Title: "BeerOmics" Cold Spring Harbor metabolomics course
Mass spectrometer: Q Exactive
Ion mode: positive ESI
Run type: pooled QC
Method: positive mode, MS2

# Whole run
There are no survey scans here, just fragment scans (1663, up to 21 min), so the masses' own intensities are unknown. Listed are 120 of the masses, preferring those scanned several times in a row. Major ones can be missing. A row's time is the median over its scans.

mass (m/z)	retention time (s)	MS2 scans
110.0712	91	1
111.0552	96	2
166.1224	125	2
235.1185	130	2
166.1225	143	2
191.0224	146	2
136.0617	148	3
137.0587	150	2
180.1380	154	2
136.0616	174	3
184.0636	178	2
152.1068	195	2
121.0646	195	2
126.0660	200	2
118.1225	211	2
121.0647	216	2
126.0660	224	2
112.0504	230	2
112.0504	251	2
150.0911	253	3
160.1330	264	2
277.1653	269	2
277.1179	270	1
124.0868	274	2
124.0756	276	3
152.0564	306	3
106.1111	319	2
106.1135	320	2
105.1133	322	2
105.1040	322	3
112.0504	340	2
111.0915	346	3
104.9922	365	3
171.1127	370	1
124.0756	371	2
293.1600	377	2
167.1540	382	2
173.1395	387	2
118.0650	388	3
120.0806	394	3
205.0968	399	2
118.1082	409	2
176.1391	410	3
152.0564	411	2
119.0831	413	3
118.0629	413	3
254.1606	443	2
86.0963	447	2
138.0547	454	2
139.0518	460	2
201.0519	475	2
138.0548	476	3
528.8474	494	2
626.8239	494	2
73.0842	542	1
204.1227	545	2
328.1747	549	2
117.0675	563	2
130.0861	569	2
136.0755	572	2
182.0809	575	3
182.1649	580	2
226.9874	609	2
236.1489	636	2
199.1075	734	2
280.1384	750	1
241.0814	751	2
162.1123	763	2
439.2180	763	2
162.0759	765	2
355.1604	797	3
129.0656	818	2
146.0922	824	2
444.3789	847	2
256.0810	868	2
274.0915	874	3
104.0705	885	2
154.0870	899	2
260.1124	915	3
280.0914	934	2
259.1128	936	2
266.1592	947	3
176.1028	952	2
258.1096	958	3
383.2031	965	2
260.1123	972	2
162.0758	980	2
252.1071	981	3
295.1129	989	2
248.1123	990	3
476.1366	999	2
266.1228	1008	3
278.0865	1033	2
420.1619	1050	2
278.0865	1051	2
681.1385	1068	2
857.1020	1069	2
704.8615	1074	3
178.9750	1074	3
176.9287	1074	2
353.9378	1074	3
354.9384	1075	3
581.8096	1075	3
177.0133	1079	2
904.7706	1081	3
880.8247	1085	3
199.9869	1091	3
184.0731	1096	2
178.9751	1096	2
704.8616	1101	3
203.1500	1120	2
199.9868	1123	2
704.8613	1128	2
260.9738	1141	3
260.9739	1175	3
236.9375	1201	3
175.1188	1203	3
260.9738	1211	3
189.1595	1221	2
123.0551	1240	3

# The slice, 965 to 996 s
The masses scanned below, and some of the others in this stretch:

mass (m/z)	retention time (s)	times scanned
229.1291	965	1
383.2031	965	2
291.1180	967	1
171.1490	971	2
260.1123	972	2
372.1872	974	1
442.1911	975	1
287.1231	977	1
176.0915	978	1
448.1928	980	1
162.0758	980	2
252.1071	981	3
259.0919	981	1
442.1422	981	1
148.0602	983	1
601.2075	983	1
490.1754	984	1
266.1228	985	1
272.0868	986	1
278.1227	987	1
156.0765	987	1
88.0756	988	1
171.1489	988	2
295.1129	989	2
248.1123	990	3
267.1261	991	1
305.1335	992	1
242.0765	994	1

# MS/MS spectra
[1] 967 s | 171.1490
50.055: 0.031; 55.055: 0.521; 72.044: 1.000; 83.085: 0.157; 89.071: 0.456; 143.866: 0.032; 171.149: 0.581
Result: Likely formula C9H18N2O ([M+H]+, ion C9H19N2O+).
Assigned peaks:
- 55.055 C4H7+
- 72.044 C3H6NO+
- 83.085 C6H11+
- 89.071 C3H9N2O+
- 171.149 C9H19N2O+ precursor
Candidates for C9H18N2O [M+H]+, with the chance of each:
- 0.14 3-Cyclohexyl-1,1-dimethylurea, CN(C)C(=O)NC1CCCCC1
- 0.86 not listed

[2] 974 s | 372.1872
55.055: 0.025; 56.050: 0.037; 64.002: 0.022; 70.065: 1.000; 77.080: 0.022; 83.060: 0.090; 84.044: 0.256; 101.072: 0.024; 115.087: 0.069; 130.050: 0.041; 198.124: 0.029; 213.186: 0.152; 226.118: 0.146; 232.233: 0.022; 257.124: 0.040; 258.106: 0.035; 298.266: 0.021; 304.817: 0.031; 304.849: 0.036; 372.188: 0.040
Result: Tentative formulas, best first: C15H26N5O6+, score 0.53. If right, neutral C15H25N5O6, [M+H]+. Under C15H26N5O6+: peaks explained: 257.124 C10H17N4O4+, 226.118 C10H16N3O3+, 130.050 C5H8NO3+, 115.087 C5H11N2O+, 84.044 C4H6NO+, 83.060 C4H7N2+, 70.065 C4H8N+.

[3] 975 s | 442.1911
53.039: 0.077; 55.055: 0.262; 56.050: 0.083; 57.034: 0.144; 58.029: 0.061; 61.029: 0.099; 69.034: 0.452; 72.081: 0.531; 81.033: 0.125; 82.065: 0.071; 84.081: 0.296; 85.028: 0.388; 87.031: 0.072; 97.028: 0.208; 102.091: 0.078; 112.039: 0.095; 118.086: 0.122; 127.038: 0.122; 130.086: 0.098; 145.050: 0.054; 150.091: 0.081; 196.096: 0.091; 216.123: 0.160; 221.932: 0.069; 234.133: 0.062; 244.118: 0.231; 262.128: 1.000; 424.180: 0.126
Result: Composition C17H32NO12+; not identified further.
Assigned peaks:
- 53.039 C4H5+
- 55.055 C4H7+
- 56.050 C3H6N+
- 57.034 C3H5O+
- 58.029 C2H4NO+
- 61.029 C2H5O2+
- 69.034 C4H5O+
- 72.081 C4H10N+
- 81.033 C5H5O+
- 82.065 C5H8N+
- 84.081 C5H10N+
- 85.028 C4H5O2+
- 97.028 C5H5O2+
- 102.091 C5H12NO+
- 112.039 C5H6NO2+
- 118.086 C5H12NO2+
- 127.038 C6H7O3+
- 130.086 C6H12NO2+
- 145.050 C6H9O4+
- 150.091 C9H12NO+
- 196.096 C10H14NO3+
- 216.123 C10H18NO4+
- 234.133 C10H20NO5+
- 244.118 C11H18NO5+
- 262.128 C11H20NO6+
- 424.180 C17H30NO11+

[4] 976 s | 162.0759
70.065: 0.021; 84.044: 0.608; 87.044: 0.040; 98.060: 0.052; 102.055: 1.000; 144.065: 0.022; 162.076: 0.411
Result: Composition C6H12NO4+; not identified further. Likely class: Carboxylic acids and derivatives.
Assigned peaks:
- 84.044 C4H6NO+
- 98.060 C5H8NO+
- 102.055 C4H8NO2+
- 162.076 C6H12NO4+ precursor

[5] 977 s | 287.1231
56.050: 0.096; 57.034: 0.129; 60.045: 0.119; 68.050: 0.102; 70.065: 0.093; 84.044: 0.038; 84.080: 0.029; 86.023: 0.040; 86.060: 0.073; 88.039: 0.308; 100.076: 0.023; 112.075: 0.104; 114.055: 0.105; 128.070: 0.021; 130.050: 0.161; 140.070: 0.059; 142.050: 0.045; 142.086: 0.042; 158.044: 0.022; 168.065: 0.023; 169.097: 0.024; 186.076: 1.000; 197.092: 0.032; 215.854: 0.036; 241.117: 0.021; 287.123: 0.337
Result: Composition C12H19N2O6+; not identified further. Likely class: Carboxylic acids and derivatives.
Assigned peaks:
- 56.050 C3H6N+
- 57.034 C3H5O+
- 60.045 C2H6NO+
- 68.050 C4H6N+
- 70.065 C4H8N+
- 86.023 C3H4NO2+
- 86.060 C4H8NO+
- 88.039 C3H6NO2+
- 112.075 C6H10NO+
- 114.055 C5H8NO2+
- 130.050 C5H8NO3+
- 140.070 C7H10NO2+
- 142.050 C6H8NO3+
- 142.086 C7H12NO2+
- 186.076 C8H12NO4+
- 287.123 C12H19N2O6+ precursor
Candidates, with the chance of each:
- 0.20 Deoxymugineic acid (DMA), O=C(O)C(O)CCNC(CCN1CCC1C(=O)O)C(=O)O as [M+H-H2O]+
- 0.15 O=C(O)C1CCN1CCC(C(=O)O)N1CCC1C(=O)O as [M+H]+ (in silico)
- 0.65 not listed

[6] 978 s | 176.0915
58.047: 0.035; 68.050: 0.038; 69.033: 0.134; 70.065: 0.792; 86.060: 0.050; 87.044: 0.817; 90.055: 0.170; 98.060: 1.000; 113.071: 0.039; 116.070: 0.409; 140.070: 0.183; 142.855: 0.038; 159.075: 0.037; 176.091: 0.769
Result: Composition C7H14NO4+; not identified further. Likely class: Carboxylic acids and derivatives.
Assigned peaks:
- 69.033 C4H5O+
- 70.065 C4H8N+
- 86.060 C4H8NO+
- 87.044 C4H7O2+
- 90.055 C3H8NO2+
- 98.060 C5H8NO+
- 116.070 C5H10NO2+
- 140.070 C7H10NO2+
- 176.091 C7H14NO4+ precursor

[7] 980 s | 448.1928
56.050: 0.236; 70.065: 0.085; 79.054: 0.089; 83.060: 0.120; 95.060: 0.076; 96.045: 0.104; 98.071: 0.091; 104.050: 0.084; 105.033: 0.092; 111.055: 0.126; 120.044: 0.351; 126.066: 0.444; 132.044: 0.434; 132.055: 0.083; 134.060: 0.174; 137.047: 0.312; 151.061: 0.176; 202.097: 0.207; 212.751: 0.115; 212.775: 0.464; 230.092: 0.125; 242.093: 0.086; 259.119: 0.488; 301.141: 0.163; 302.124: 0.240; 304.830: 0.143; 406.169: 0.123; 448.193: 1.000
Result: Tentatively NC1=NC2NCC(CNc3ccc(C(=O)NC(CCC(=O)O)C(=O)O)cc3)NC2C(=O)N1 or a related isomer (C19H25N7O6, [M+H]+). Likely class: Carboxylic acids and derivatives.
Assigned peaks:
- 56.050 C3H6N+
- 70.065 C4H8N+
- 79.054 C6H7+
- 83.060 C4H7N2+
- 95.060 C5H7N2+
- 96.045 C5H6NO+
- 98.071 C4H8N3+
- 104.050 C7H6N+
- 105.033 C7H5O+
- 111.055 C5H7N2O+
- 120.044 C7H6NO+
- 126.066 C5H8N3O+
- 132.044 C8H6NO+
- 132.055 C7H6N3+
- 134.060 C8H8NO+
- 137.047 C7H7NO2+•
- 151.061 C6H7N4O+
- 202.097 C11H12N3O+
- 230.092 C12H12N3O2+
- 242.093 C13H12N3O2+
- 259.119 C13H15N4O2+
- 301.141 C14H17N6O2+
- 302.124 C14H16N5O3+
- 448.193 C19H26N7O6+ precursor
Candidates for C19H25N7O6 [M+H]+, with the chance of each:
- 0.37 NC1=NC2NCC(CNc3ccc(C(=O)NC(CCC(=O)O)C(=O)O)cc3)NC2C(=O)N1
- 0.63 not listed

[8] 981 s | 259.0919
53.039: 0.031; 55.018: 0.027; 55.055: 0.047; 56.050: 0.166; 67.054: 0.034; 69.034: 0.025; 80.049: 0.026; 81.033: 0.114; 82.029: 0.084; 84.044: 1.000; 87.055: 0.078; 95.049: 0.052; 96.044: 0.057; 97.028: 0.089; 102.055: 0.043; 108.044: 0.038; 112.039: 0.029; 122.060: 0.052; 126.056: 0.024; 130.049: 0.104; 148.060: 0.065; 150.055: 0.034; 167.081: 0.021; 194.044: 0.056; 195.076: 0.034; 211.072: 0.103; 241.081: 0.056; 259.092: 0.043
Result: Composition C10H15N2O6+; not identified further. Likely class: Carboxylic acids and derivatives.
Assigned peaks:
- 55.055 C4H7+
- 56.050 C3H6N+
- 81.033 C5H5O+
- 82.029 C4H4NO+
- 84.044 C4H6NO+
- 87.055 C3H7N2O+
- 95.049 C6H7O+
- 96.044 C5H6NO+
- 97.028 C5H5O2+
- 102.055 C4H8NO2+
- 122.060 C7H8NO+
- 130.049 C5H8NO3+
- 148.060 C5H10NO4+
- 194.044 C9H8NO4+
- 211.072 C9H11N2O4+
- 241.081 C10H13N2O5+
- 259.092 C10H15N2O6+ precursor

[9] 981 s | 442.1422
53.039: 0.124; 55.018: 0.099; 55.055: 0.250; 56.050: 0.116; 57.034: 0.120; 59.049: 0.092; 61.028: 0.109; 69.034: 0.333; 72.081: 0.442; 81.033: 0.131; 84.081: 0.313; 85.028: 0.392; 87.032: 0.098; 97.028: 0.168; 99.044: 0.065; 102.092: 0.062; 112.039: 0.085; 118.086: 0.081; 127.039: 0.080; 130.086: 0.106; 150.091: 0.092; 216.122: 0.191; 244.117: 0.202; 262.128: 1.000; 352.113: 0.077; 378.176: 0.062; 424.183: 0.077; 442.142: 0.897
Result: By mass alone: 150.091 C9H12NO+, 130.086 C6H12NO2+, 127.039 C6H7O3+, 118.086 C5H12NO2+, 112.039 C5H6NO2+, 99.044 C5H7O2+, 97.028 C5H5O2+, 85.028 C4H5O2+, 84.081 C5H10N+, 81.033 C5H5O+, 72.081 C4H10N+, 69.034 C4H5O+, 61.028 C2H5O2+, 59.049 C3H7O+, 57.034 C3H5O+, 56.050 C3H6N+, 55.055 C4H7+, 55.018 C3H3O+, 53.039 C4H5+. Commonly read as 84.081 (lysine or pipecolate immonium), though other structures fit. Tentative formulas, best first: C16H25N3NaO10+, score 0.39.

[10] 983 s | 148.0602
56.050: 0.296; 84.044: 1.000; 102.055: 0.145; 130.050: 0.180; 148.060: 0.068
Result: Best structure, with high confidence: glutamic acid, NC(CCC(=O)O)C(=O)O (C5H9NO4, [M+H]+). Likely class: Carboxylic acids and derivatives.
Assigned peaks:
- 56.050 C3H6N+
- 84.044 C4H6NO+
- 102.055 C4H8NO2+
- 130.050 C5H8NO3+
- 148.060 C5H10NO4+ precursor
Candidates for C5H9NO4 [M+H]+, with the chance of each:
- 0.92 glutamic acid, NC(CCC(=O)O)C(=O)O
- 0.08 not listed

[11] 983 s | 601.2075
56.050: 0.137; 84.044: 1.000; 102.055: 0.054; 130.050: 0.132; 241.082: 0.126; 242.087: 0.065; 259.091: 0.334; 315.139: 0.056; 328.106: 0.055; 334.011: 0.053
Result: By mass alone: 130.050 C5H8NO3+, 102.055 C4H8NO2+, 84.044 C4H6NO+, 56.050 C3H6N+. Commonly read as 84.044 (glutamate or glutamine fragment), though other structures fit.

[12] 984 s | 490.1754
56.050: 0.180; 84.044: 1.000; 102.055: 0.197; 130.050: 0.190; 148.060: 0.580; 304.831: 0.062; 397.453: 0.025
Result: By mass alone: 148.060 C5H10NO4+, 130.050 C5H8NO3+, 102.055 C4H8NO2+, 84.044 C4H6NO+, 56.050 C3H6N+. Commonly read as 84.044 (glutamate or glutamine fragment), though other structures fit. Tentative formulas, best first: C17H32NO15+, score 0.66; C30H24N3O4+, score 0.22; C21H34NO8P2+, score 0.09.

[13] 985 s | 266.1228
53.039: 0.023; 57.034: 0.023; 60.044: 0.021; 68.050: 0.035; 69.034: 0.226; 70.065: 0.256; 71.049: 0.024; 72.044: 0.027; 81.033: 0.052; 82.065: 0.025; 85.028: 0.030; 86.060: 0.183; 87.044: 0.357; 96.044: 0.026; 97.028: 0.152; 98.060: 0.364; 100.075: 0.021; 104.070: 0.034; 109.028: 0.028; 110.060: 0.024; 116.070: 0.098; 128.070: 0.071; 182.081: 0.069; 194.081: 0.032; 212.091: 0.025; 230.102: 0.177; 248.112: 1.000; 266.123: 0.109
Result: Likely formula C10H19NO7 ([M+H]+, ion C10H20NO7+). Likely class: Carboxylic acids and derivatives.
Assigned peaks:
- 69.034 C4H5O+
- 70.065 C4H8N+
- 81.033 C5H5O+
- 86.060 C4H8NO+
- 87.044 C4H7O2+
- 97.028 C5H5O2+
- 98.060 C5H8NO+
- 116.070 C5H10NO2+
- 128.070 C6H10NO2+
- 182.081 C9H12NO3+
- 230.102 C10H16NO5+
- 248.112 C10H18NO6+
- 266.123 C10H20NO7+ precursor
Candidates for C10H19NO7 [M+H]+, with the chance of each:
- 0.30 1-[(3-carboxypropyl)amino]-1-deoxy-fructofuranose, O=C(O)CCCNCC1(O)OC(CO)C(O)C1O
- 0.09 O=C(O)CCCNCC1(O)OCC(O)C(O)C1O
- 0.06 O=C(O)CCCNC1C(O)OC(CO)C(O)C1O
- 0.04 O=C(O)CCCNCC(=O)C(O)C(O)C(O)CO
- 0.03 O=C(O)CCCNCC1OC(O)(CO)C(O)C1O
- 0.48 not listed

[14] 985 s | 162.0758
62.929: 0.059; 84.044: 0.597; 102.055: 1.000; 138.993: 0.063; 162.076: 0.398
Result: Likely formula C6H11NO4 ([M+H]+, ion C6H12NO4+). Likely class: Carboxylic acids and derivatives.
Assigned peaks:
- 84.044 C4H6NO+
- 102.055 C4H8NO2+
- 162.076 C6H12NO4+ precursor
Candidates for C6H11NO4 [M+H]+, with the chance of each:
- 0.33 3-aminoadipic acid, NC(CCC(=O)O)CC(=O)O
- 0.10 4-methoxy-3-(methylamino)-4-oxobutanoic acid, CNC(CC(=O)O)C(=O)OC
- 0.09 3-(methylamino)pentanedioic acid, CNC(CC(=O)O)CC(=O)O
- 0.08 methyl glutamate, COC(=O)C(N)CCC(=O)O
- 0.40 not listed

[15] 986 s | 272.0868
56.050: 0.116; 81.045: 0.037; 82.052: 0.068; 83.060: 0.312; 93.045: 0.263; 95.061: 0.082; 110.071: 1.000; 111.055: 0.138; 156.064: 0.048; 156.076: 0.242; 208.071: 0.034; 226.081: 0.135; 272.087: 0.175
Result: Tentatively O=C(CC(O)C(=O)O)NC(Cc1cnc[nH]1)C(=O)O or a related isomer (C10H13N3O6, [M+H]+). Likely class: Carboxylic acids and derivatives.
Assigned peaks:
- 56.050 C3H6N+
- 83.060 C4H7N2+
- 93.045 C5H5N2+
- 95.061 C5H7N2+
- 110.071 C5H8N3+
- 111.055 C5H7N2O+
- 156.076 C6H10N3O2+
- 226.081 C9H12N3O4+
- 272.087 C10H14N3O6+ precursor
Candidates for C10H13N3O6 [M+H]+, with the chance of each:
- 0.36 O=C(CC(O)C(=O)O)NC(Cc1cnc[nH]1)C(=O)O
- 0.10 O=C(O)CC(O)C(=O)NC(Cc1cnc[nH]1)C(=O)O (in silico)
- 0.54 not listed

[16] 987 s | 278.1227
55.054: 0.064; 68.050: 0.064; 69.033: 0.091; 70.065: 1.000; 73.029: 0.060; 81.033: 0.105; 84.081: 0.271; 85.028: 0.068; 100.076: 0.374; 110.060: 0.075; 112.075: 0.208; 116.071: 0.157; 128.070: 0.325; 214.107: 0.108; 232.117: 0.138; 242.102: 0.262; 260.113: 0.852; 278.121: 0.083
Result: Likely formula C11H19NO7 ([M+H]+, ion C11H20NO7+). Likely class: Carboxylic acids and derivatives.
Assigned peaks:
- 55.054 C4H7+
- 68.050 C4H6N+
- 69.033 C4H5O+
- 70.065 C4H8N+
- 73.029 C3H5O2+
- 81.033 C5H5O+
- 84.081 C5H10N+
- 85.028 C4H5O2+
- 100.076 C5H10NO+
- 110.060 C6H8NO+
- 112.075 C6H10NO+
- 116.071 C5H10NO2+
- 128.070 C6H10NO2+
- 214.107 C10H16NO4+
- 232.117 C10H18NO5+
- 242.102 C11H16NO5+
- 260.113 C11H18NO6+
- 278.121 C11H20NO7+ precursor
Candidates for C11H19NO7 [M+H]+, with the chance of each:
- 0.16 O=C(CN1CCCC1C(=O)O)C(O)C(O)C(O)CO
- 0.15 N-(1-Deoxy-1-fructosyl)proline, O=C(O)C1CCCN1CC1(O)OC(CO)C(O)C1O
- 0.09 O=C(O)C1CCCN1CC1(O)OCC(O)C(O)C1O
- 0.60 not listed

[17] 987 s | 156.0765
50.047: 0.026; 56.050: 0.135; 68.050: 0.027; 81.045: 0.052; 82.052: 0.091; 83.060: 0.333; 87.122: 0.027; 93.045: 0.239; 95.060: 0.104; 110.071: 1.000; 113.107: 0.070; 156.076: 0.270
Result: Level 2: histidine | C6H9N3O2 | [M+H]+ | NC(Cc1cnc[nH]1)C(=O)O Regioisomers cannot be ruled out by MS2. Belongs to Organic acids and derivatives > Carboxylic acids and derivatives.
Assigned peaks:
- 56.050 C3H6N+
- 68.050 C4H6N+
- 81.045 C4H5N2+ from *Cc1cnc[nH]1
- 83.060 C4H7N2+ from *Cc1cnc[nH]1
- 93.045 C5H5N2+
- 95.060 C5H7N2+
- 110.071 C5H8N3+ histidine immonium
- 156.076 C6H10N3O2+ precursor

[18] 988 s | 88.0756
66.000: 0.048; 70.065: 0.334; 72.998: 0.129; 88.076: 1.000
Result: Likely formula C4H9NO ([M+H]+, ion C4H10NO+).
Assigned peaks:
- 70.065 C4H8N+
- 88.076 C4H10NO+ precursor
Candidates for C4H9NO [M+H]+, with the chance of each:
- 0.26 2-(1-Aziridinyl)ethanol, OCCN1CC1
- 0.05 (1-methylaziridin-2-yl)methanol, CN1CC1CO
- 0.05 2-aminobut-3-en-2-ol, C=CC(C)(N)O
- 0.64 not listed

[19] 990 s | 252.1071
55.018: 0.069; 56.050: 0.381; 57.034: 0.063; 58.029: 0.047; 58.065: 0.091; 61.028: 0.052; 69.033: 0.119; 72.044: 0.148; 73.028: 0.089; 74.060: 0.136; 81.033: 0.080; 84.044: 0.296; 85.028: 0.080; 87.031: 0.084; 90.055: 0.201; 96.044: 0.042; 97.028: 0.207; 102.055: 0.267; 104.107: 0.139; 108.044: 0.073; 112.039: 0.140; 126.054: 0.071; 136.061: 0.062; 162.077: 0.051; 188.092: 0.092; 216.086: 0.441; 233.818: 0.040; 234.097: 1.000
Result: Composition C9H18NO7+; not identified further. Another ion of the same compound would help confirm this.
Assigned peaks:
- 55.018 C3H3O+
- 56.050 C3H6N+
- 57.034 C3H5O+
- 58.029 C2H4NO+
- 58.065 C3H8N+
- 61.028 C2H5O2+
- 69.033 C4H5O+
- 72.044 C3H6NO+
- 73.028 C3H5O2+
- 74.060 C3H8NO+
- 81.033 C5H5O+
- 84.044 C4H6NO+
- 85.028 C4H5O2+
- 90.055 C3H8NO2+
- 96.044 C5H6NO+
- 97.028 C5H5O2+
- 102.055 C4H8NO2+
- 104.107 C5H14NO+
- 108.044 C6H6NO+
- 112.039 C5H6NO2+
- 126.054 C6H8NO2+
- 162.077 C6H12NO4+
- 188.092 C8H14NO4+
- 216.086 C9H14NO5+
- 234.097 C9H16NO6+

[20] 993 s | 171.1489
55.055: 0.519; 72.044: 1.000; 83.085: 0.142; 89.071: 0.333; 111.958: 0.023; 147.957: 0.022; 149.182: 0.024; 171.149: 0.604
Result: Likely 3-Cyclohexyl-1,1-dimethylurea, CN(C)C(=O)NC1CCCCC1 (C9H18N2O, [M+H]+).
Assigned peaks:
- 55.055 C4H7+
- 72.044 C3H6NO+
- 83.085 C6H11+ from *C1CCCCC1
- 89.071 C3H9N2O+
- 171.149 C9H19N2O+ precursor
Candidates for C9H18N2O [M+H]+, with the chance of each:
- 0.71 3-Cyclohexyl-1,1-dimethylurea, CN(C)C(=O)NC1CCCCC1
- 0.29 not listed

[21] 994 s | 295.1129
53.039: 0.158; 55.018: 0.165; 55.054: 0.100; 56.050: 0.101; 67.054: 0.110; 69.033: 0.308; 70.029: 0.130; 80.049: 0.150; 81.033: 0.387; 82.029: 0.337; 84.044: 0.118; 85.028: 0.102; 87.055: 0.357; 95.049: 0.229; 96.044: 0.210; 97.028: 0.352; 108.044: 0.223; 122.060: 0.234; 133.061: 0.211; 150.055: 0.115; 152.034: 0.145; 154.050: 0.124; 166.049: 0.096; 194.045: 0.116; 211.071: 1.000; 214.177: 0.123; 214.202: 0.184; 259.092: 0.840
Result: Likely formula C10H18N2O8 ([M+H]+, ion C10H19N2O8+).
Assigned peaks:
- 53.039 C4H5+
- 55.018 C3H3O+
- 55.054 C4H7+
- 56.050 C3H6N+
- 67.054 C5H7+
- 69.033 C4H5O+
- 70.029 C3H4NO+
- 80.049 C5H6N+
- 81.033 C5H5O+
- 82.029 C4H4NO+
- 84.044 C4H6NO+
- 85.028 C4H5O2+
- 87.055 C3H7N2O+
- 95.049 C6H7O+
- 96.044 C5H6NO+
- 97.028 C5H5O2+
- 108.044 C6H6NO+
- 122.060 C7H8NO+
- 133.061 C4H9N2O3+
- 150.055 C8H8NO2+
- 152.034 C7H6NO3+
- 154.050 C7H8NO3+
- 166.049 C8H8NO3+
- 194.045 C9H8NO4+
- 211.071 C9H11N2O4+
- 259.092 C10H15N2O6+
Candidates for C10H18N2O8 [M+H]+, with the chance of each:
- 0.11 Fructose-asparagine, NC(=O)CC(NCC(=O)C(O)C(O)C(O)CO)C(=O)O
- 0.08 NC(=O)CC(N)C(=O)OC(C=O)C(O)C(O)C(O)CO
- 0.81 not listed

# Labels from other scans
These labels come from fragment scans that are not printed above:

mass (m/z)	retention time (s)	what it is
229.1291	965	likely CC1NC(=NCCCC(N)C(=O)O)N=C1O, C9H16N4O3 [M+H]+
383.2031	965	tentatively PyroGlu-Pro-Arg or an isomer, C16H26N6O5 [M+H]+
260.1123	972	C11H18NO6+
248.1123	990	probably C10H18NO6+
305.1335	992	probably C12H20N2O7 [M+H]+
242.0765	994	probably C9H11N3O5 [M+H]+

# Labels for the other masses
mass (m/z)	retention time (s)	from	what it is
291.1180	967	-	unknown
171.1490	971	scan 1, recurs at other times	probably C9H18N2O [M+H]+ (perhaps background, or a peak's tail)
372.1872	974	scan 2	unknown
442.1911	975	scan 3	C17H32NO12+
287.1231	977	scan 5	C12H19N2O6+
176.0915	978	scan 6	C7H14NO4+
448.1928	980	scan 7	tentatively NC1=NC2NCC(CNc3ccc(C(=O)NC(CCC(=O)O)C(=O)O)cc3)NC2C(=O)N1 or an isomer, C19H25N7O6 [M+H]+
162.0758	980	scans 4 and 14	probably C6H11NO4 [M+H]+
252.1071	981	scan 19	probably C9H18NO7+
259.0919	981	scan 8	C10H15N2O6+
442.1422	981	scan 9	unknown
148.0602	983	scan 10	glutamic acid, C5H9NO4 [M+H]+
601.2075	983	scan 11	unknown
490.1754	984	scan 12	unknown
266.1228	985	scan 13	probably C10H19NO7 [M+H]+
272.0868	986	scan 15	tentatively O=C(CC(O)C(=O)O)NC(Cc1cnc[nH]1)C(=O)O or an isomer, C10H13N3O6 [M+H]+
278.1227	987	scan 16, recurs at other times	probably C11H19NO7 [M+H]+ (perhaps background, or a peak's tail)
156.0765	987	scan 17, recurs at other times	putatively histidine, C6H9N3O2 [M+H]+ (perhaps background, or a peak's tail)
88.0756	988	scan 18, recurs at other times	probably C4H9NO [M+H]+ (perhaps background, or a peak's tail)
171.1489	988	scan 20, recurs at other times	likely 3-Cyclohexyl-1,1-dimethylurea, C9H18N2O [M+H]+ (perhaps background, or a peak's tail)
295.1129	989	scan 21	probably C10H18N2O8 [M+H]+
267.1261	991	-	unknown